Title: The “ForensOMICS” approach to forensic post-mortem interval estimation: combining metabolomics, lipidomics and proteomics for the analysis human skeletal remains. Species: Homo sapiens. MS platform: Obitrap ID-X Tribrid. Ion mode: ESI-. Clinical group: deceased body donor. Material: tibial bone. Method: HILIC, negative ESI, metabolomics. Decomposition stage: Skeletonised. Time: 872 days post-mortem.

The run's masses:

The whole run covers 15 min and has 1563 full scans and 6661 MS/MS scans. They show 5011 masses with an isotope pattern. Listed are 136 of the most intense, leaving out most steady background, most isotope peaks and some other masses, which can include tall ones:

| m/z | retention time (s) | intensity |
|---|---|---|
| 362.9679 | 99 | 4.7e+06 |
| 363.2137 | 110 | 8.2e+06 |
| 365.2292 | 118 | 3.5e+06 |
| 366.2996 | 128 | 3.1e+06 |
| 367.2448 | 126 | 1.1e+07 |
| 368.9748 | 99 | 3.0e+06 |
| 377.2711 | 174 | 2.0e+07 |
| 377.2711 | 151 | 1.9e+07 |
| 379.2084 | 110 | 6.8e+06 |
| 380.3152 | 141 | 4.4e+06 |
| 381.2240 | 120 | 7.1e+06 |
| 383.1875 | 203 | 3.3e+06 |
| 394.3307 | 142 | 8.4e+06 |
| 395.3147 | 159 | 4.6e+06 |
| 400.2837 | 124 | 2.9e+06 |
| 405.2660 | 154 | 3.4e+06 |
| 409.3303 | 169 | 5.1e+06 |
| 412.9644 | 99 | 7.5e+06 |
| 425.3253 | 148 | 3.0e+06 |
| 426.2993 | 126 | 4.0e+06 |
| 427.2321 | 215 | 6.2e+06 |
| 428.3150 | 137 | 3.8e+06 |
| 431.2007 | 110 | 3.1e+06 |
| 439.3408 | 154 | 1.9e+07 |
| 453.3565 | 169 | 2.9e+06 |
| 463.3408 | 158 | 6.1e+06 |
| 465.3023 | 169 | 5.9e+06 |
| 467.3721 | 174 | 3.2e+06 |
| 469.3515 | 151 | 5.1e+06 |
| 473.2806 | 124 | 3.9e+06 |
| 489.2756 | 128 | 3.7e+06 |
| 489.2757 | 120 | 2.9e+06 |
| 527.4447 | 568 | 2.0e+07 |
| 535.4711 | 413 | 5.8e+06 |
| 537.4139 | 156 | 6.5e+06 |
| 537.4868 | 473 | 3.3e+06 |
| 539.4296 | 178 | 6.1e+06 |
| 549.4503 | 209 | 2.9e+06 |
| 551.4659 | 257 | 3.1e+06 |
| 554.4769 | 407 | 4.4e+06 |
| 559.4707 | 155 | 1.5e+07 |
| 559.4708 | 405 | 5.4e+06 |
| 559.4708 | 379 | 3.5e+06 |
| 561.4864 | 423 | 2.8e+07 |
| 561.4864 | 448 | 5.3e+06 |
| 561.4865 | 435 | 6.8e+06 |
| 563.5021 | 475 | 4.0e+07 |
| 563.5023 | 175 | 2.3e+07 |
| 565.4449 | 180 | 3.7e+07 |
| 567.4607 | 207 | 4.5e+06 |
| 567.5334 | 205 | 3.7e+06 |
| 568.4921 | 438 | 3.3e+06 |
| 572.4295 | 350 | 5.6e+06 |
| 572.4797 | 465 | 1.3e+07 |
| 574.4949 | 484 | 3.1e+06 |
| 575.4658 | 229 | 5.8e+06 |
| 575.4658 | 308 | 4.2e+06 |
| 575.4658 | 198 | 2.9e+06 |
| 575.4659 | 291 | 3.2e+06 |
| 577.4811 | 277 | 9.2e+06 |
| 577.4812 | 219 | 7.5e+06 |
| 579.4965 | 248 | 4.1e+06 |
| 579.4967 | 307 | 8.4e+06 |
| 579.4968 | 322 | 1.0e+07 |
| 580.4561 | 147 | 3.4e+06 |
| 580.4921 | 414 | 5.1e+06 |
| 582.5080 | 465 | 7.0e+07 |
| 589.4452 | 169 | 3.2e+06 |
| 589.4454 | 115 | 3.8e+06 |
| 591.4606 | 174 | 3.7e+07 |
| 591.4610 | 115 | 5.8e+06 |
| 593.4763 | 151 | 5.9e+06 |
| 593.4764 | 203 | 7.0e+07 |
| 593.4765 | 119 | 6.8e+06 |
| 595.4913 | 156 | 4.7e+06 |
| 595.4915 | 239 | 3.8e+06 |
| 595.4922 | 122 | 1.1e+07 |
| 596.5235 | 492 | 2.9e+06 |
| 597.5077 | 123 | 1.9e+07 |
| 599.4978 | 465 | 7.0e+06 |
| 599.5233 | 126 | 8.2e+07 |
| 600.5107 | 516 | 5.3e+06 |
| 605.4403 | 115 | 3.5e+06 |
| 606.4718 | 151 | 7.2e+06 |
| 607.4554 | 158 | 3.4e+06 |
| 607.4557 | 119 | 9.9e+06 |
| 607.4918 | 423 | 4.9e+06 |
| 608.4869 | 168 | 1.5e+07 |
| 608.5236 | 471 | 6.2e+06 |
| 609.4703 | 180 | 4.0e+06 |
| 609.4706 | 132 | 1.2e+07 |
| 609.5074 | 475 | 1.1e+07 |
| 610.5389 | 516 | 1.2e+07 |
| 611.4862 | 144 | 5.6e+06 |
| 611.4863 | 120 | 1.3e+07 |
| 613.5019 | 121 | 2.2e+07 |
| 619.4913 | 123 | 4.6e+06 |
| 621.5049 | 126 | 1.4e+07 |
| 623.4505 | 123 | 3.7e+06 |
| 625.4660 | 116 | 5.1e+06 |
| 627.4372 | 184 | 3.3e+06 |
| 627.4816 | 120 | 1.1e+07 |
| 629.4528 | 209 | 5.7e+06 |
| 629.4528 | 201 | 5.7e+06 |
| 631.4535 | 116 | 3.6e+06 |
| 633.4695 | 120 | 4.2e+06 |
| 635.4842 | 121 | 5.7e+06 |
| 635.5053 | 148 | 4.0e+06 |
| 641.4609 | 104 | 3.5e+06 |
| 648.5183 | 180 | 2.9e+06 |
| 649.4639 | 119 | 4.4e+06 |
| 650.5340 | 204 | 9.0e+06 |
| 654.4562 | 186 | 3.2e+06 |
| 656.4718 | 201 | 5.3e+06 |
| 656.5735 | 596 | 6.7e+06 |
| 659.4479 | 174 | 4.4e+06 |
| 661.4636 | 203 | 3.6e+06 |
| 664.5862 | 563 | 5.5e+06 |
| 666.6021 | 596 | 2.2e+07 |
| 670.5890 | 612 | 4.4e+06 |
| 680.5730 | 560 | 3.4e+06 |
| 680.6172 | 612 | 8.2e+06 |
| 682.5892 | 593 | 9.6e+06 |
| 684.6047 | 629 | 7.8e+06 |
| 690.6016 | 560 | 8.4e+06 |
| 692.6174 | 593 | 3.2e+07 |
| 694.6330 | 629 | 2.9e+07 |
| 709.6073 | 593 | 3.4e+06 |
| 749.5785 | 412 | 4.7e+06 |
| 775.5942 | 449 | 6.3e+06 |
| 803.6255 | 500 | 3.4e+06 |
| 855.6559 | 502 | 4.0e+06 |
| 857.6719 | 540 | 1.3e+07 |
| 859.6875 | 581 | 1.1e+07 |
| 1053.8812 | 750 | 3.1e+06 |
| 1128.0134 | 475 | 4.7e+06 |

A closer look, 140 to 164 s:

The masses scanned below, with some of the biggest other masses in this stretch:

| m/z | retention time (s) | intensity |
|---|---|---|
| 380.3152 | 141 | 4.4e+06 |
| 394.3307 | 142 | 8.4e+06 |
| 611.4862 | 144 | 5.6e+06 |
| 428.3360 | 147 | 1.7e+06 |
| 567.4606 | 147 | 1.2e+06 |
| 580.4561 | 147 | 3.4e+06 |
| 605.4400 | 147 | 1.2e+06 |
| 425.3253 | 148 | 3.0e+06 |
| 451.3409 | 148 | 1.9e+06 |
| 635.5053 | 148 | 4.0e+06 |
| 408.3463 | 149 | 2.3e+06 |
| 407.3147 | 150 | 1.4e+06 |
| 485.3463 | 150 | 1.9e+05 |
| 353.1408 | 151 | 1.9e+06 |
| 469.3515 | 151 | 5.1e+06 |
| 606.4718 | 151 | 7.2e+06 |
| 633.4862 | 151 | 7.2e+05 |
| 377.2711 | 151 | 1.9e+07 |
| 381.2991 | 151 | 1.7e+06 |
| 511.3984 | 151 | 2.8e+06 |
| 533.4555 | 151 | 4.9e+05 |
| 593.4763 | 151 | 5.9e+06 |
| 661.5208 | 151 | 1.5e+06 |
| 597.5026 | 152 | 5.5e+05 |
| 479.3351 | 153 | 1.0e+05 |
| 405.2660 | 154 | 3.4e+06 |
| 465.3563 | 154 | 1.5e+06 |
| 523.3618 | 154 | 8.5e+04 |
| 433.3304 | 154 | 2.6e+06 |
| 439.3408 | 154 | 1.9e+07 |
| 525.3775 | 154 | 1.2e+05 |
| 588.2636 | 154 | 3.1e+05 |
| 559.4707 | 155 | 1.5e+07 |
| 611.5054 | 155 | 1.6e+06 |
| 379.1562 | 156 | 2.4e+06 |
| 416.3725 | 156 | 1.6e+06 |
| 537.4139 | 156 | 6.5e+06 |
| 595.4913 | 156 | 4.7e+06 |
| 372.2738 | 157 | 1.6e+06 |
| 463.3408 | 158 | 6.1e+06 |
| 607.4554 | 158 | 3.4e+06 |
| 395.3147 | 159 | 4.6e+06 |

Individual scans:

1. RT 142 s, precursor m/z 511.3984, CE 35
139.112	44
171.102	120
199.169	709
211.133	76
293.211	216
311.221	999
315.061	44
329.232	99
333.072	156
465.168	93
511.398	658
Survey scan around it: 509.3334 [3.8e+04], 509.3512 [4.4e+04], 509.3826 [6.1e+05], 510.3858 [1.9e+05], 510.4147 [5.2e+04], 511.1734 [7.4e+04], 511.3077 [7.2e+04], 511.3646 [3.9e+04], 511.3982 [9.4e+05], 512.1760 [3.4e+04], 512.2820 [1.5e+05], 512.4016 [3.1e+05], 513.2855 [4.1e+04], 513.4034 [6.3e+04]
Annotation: The ion is C30H55O6-. Class: Fatty Acyls.
Peaks: 511.398: C30H55O6- precursor | 329.232: C18H33O5- | 311.221: C18H31O4- | 293.211: C18H29O3- | 211.133: C12H19O3- | 199.169: C12H23O2- | 171.102: C9H15O3- | 139.112: C9H15O-

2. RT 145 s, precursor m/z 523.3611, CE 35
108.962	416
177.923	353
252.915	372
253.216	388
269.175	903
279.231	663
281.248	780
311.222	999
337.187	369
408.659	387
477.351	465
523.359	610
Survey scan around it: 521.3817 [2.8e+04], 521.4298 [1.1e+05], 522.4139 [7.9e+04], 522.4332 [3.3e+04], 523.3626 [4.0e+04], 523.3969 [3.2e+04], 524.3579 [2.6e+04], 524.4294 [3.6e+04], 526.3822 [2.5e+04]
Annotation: The ion is C30H51O7-. A better scan would help confirm this.
Peaks: 523.359: C30H51O7- precursor | 311.222: C18H31O4- | 281.248: C18H33O2- | 279.231: C18H31O2- | 269.175: C15H25O4- | 253.216: C16H29O2-

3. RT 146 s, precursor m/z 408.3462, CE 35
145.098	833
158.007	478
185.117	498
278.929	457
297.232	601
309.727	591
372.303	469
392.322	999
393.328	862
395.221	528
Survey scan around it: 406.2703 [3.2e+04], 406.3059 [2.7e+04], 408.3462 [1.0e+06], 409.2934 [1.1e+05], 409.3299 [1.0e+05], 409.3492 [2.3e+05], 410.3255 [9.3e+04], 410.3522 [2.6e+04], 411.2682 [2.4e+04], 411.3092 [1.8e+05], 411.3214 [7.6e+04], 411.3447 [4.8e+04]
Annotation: Best ion formula, uncertain: C25H46NO3-. A better scan would help confirm this. Some main peaks are unassigned, so the spectrum may be mixed.

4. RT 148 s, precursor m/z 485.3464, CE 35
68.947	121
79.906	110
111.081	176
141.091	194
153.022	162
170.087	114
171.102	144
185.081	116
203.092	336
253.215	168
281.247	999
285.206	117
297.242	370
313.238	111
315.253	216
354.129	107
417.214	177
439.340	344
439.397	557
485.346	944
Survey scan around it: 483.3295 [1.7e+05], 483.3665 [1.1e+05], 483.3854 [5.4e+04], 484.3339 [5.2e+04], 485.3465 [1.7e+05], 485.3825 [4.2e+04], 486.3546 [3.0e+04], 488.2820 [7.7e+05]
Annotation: Best ion formula, uncertain: C27H49O7-.
Peaks: 485.346: C27H49O7- precursor | 439.340: C26H47O5- | 315.253: C18H35O4- | 313.238: C18H33O4- | 297.242: C18H33O3- | 285.206: C16H29O4- | 281.247: C18H33O2- | 253.215: C16H29O2- | 203.092: C9H15O5- | 185.081: C9H13O4- | 171.102: C9H15O3- | 141.091: C8H13O2- | 111.081: C7H11O-

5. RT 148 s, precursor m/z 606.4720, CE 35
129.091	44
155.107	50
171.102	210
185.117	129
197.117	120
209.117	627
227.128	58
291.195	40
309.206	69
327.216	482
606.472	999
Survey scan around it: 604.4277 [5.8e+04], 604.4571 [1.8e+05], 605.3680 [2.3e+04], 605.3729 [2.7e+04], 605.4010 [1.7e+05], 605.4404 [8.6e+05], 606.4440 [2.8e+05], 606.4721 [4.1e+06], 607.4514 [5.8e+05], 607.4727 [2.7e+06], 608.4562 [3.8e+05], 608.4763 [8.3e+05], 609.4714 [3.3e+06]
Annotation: Tentative formulas, best first: C36H64NO6- 0.70. If right, neutral C36H65NO6, [M-H]-. Assuming C36H64NO6-: fragments: 327.216 C18H31O5-, 309.206 C18H29O4-, 291.195 C18H27O3-, 227.128 C12H19O4-, 209.117 C12H17O3-, 197.117 C11H17O3-, 185.117 C10H17O3-, 171.102 C9H15O3-, 155.107 C9H15O2-, 129.091 C7H13O2-. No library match.

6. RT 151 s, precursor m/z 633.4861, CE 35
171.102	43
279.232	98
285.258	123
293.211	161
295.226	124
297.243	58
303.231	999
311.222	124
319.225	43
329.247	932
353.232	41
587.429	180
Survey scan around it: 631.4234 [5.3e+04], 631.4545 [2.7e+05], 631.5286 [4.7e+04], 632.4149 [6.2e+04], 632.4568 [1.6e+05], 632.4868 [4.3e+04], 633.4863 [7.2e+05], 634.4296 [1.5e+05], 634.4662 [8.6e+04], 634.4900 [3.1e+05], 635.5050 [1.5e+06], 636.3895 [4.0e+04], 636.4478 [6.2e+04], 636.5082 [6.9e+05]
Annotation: The ion is C42H65O4-.
Peaks: 329.247: C22H33O2- | 319.225: C20H31O3- | 311.222: C18H31O4- | 303.231: C20H31O2- | 297.243: C18H33O3- | 295.226: C18H31O3- | 293.211: C18H29O3- | 285.258: C21H33- | 279.232: C18H31O2- | 171.102: C9H15O3-

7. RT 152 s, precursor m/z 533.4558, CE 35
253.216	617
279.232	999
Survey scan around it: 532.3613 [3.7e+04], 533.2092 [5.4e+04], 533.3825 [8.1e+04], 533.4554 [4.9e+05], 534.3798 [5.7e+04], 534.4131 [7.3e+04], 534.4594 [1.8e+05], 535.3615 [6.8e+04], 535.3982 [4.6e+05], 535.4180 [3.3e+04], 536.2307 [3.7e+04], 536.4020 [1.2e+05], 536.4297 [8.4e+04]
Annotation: The ion is C34H61O4-. Class: Fatty Acyls.
Peaks: 279.232: C18H31O2- | 253.216: C16H29O2-

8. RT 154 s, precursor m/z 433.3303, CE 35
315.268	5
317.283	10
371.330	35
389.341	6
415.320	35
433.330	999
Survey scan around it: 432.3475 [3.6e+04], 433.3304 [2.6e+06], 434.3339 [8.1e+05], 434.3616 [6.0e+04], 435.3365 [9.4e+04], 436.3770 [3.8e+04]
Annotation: C27H45O4-; most likely C27H46O4 as [M-H]-. No structure assigned.
Peaks: 433.330: C27H45O4- precursor | 415.320: C27H43O3- | 389.341: C26H45O2- | 371.330: C26H43O- | 317.283: C22H37O- | 315.268: C22H35O-

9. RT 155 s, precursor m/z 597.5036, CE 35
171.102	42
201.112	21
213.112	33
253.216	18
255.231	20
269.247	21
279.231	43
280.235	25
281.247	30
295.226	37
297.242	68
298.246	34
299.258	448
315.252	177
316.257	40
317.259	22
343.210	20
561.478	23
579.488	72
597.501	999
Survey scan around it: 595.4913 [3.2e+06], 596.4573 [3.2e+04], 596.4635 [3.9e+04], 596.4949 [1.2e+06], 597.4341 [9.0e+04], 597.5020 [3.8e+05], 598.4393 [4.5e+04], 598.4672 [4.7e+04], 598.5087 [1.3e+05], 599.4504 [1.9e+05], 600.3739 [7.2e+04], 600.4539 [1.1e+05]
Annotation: C36H67O6-; most likely C36H68O6 as [M-H]-. No structure assigned. What was isolated is the M+2 isotope of that ion.

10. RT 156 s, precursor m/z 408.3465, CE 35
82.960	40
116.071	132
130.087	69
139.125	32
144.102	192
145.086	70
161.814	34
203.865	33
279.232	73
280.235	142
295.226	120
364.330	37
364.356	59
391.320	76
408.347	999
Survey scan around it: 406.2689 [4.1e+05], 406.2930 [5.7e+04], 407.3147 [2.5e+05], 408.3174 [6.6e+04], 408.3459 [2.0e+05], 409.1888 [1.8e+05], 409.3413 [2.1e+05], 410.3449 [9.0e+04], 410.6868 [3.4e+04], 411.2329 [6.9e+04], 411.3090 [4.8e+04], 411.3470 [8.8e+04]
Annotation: C25H46NO3-; most likely C25H47NO3 as [M-H]-. No structure assigned.
Chance of each structure for C25H47NO3 [M-H]-: 7% CCCCCCCCC=CCCCCCCCC(=O)NC(CCCCC)C(=O)O (in silico) | 93% none of these
Peaks: 408.347: C25H46NO3- precursor | 391.320: C25H43O3- | 364.356: C24H46NO- | 295.226: C18H31O3- | 279.232: C18H31O2- | 145.086: C7H13O3- | 144.102: C7H14NO2- | 130.087: C6H12NO2- | 116.071: C5H10NO2-

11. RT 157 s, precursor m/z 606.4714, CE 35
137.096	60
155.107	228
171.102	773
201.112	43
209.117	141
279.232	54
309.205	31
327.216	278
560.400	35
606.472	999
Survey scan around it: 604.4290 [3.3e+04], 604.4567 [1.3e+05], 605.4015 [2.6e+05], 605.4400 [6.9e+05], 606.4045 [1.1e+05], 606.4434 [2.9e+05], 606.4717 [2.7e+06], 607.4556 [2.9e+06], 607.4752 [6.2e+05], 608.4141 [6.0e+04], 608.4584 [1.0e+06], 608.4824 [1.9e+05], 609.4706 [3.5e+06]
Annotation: Tentative formulas, best first: C36H64NO6- 0.73. Assuming C36H64NO6-: fragments: 327.216 C18H31O5-, 309.205 C18H29O4-, 279.232 C18H31O2-, 209.117 C12H17O3-, 201.112 C10H17O4-, 171.102 C9H15O3-, 155.107 C9H15O2-, 137.096 C9H13O-. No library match.

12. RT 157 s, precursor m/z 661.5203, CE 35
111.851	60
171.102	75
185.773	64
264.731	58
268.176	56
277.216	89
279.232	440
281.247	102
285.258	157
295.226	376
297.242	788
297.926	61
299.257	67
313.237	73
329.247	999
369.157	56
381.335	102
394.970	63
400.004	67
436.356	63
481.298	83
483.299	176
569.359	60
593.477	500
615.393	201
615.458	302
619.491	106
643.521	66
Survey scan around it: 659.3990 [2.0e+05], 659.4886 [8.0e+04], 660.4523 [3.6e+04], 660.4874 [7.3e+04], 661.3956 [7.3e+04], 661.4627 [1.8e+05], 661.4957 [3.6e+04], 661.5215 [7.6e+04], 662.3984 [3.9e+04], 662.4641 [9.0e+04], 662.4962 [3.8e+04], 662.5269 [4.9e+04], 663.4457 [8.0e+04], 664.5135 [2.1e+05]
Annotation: C44H69O4-; most likely C44H70O4 as [M-H]-. No structure assigned. The spectrum may be mixed.
Peaks: 381.335: C24H45O3- | 329.247: C22H33O2- | 313.237: C18H33O4- | 299.257: C18H35O3- | 297.242: C18H33O3- | 295.226: C18H31O3- | 285.258: C21H33- | 281.247: C18H33O2- | 279.232: C18H31O2- | 277.216: C18H29O2- | 171.102: C9H15O3-

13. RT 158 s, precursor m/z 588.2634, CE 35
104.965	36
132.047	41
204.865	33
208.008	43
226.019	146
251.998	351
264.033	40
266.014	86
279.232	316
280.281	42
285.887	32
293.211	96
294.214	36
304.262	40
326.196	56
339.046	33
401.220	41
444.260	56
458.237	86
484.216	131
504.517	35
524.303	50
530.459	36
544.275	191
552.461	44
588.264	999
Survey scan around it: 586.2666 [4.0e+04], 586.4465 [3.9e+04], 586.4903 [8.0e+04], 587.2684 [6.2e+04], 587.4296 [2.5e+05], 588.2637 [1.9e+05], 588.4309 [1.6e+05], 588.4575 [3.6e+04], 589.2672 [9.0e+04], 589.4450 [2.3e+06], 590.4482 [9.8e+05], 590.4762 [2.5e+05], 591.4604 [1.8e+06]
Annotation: Mass differences fit CO2 to 544.275. Tentative formulas, best first: C31H42NO8S- 0.18. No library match. The spectrum may be mixed.

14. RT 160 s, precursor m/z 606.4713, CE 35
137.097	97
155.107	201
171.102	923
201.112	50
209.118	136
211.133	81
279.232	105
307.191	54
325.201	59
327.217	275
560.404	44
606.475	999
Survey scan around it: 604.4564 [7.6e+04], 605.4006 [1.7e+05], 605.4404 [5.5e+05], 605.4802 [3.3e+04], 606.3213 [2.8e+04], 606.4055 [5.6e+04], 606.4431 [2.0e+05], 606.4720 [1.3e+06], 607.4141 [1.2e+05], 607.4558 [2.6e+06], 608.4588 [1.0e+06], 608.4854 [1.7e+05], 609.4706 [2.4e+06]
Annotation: Tentative formulas, best first: C36H64NO6- 0.69. Assuming C36H64NO6-: assigned product ions: 327.217 C18H31O5-, 325.201 C18H29O5-, 307.191 C18H27O4-, 279.232 C18H31O2-, 211.133 C12H19O3-, 209.118 C12H17O3-, 201.112 C10H17O4-, 171.102 C9H15O3-, 155.107 C9H15O2-, 137.097 C9H13O-. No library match.

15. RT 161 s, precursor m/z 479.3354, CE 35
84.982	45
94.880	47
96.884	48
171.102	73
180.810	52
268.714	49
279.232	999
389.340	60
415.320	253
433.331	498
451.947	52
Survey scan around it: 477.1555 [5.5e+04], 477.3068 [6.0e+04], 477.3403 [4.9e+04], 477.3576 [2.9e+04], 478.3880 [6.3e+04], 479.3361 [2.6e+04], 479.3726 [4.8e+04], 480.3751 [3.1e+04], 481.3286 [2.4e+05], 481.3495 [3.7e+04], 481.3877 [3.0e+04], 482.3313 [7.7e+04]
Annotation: Comes out with scan 8, and together they fit one molecule, C27H46O4, as [M-H]- there and [M+HCOO]- here. That would make the ion C28H47O6-.
Peaks: 433.331: C27H45O4- | 415.320: C27H43O3- | 389.340: C26H45O2- | 279.232: C18H31O2- | 171.102: C9H15O3-

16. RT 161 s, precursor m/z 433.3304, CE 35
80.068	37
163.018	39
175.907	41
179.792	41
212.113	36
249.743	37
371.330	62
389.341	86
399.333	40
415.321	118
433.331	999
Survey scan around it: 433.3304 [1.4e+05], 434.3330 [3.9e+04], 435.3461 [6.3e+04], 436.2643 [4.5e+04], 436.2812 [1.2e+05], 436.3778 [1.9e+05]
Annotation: Best ion formula, uncertain: C27H45O4-.

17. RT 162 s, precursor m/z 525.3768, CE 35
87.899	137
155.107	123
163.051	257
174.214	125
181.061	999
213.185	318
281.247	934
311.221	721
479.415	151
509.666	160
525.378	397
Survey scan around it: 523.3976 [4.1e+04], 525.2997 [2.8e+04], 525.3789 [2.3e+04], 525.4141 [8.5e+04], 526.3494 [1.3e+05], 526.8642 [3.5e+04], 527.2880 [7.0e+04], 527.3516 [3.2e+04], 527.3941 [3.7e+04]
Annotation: The ion is C30H53O7-. Class: Glycerolipids. A better scan would help confirm this. The spectrum may be mixed.
Peaks: 525.378: C30H53O7- precursor | 311.221: C18H31O4- | 281.247: C18H33O2- | 213.185: C13H25O2- | 155.107: C9H15O2-

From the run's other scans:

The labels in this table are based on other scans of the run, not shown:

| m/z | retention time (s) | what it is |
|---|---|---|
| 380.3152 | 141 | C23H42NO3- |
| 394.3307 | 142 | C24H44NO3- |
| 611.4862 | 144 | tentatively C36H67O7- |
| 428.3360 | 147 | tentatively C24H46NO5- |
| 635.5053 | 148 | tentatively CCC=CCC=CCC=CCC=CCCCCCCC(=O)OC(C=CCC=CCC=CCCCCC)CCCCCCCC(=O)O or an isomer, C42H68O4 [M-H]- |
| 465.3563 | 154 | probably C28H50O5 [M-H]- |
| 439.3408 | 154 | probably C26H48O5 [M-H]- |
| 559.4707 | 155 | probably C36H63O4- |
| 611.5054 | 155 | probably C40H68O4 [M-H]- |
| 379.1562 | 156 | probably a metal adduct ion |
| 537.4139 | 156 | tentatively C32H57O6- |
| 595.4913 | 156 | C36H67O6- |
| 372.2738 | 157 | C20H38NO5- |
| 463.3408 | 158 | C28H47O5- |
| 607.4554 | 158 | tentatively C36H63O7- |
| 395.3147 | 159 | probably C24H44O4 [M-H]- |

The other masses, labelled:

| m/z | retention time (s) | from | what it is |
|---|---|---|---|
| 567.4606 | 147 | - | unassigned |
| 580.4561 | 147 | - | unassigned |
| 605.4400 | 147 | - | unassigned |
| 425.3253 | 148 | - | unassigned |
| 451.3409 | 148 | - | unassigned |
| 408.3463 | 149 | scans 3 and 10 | probably C25H47NO3 [M-H]- |
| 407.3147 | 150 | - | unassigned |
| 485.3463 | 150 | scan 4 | tentatively C27H49O7- |
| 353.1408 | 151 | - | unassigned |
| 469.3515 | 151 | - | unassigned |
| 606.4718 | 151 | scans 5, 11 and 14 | unassigned |
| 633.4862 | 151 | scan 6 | C42H65O4- |
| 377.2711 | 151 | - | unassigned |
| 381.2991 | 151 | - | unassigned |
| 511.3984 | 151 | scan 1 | C30H55O6- |
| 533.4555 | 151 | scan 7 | C34H61O4- |
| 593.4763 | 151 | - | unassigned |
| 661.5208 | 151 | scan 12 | probably C44H70O4 [M-H]- (the spectrum may be mixed) |
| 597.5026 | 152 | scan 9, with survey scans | probably an isotope peak of 595.4913 |
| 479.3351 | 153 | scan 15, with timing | probably [M+HCOO]- of the molecule that gives 433.3304 (C27H46O4) |
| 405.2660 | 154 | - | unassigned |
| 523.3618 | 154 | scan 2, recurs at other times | probably C30H51O7- (perhaps background, or a peak's tail) |
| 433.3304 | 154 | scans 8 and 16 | probably C27H46O4 [M-H]- |
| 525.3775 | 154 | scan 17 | probably C30H53O7- (the spectrum may be mixed) |
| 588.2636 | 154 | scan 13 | unassigned |
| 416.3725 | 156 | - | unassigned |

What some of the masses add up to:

- At 154 s, 2 masses probably come from one molecule, C27H46O4: 433.3304 [M-H]- and 479.3351 [M+HCOO]-.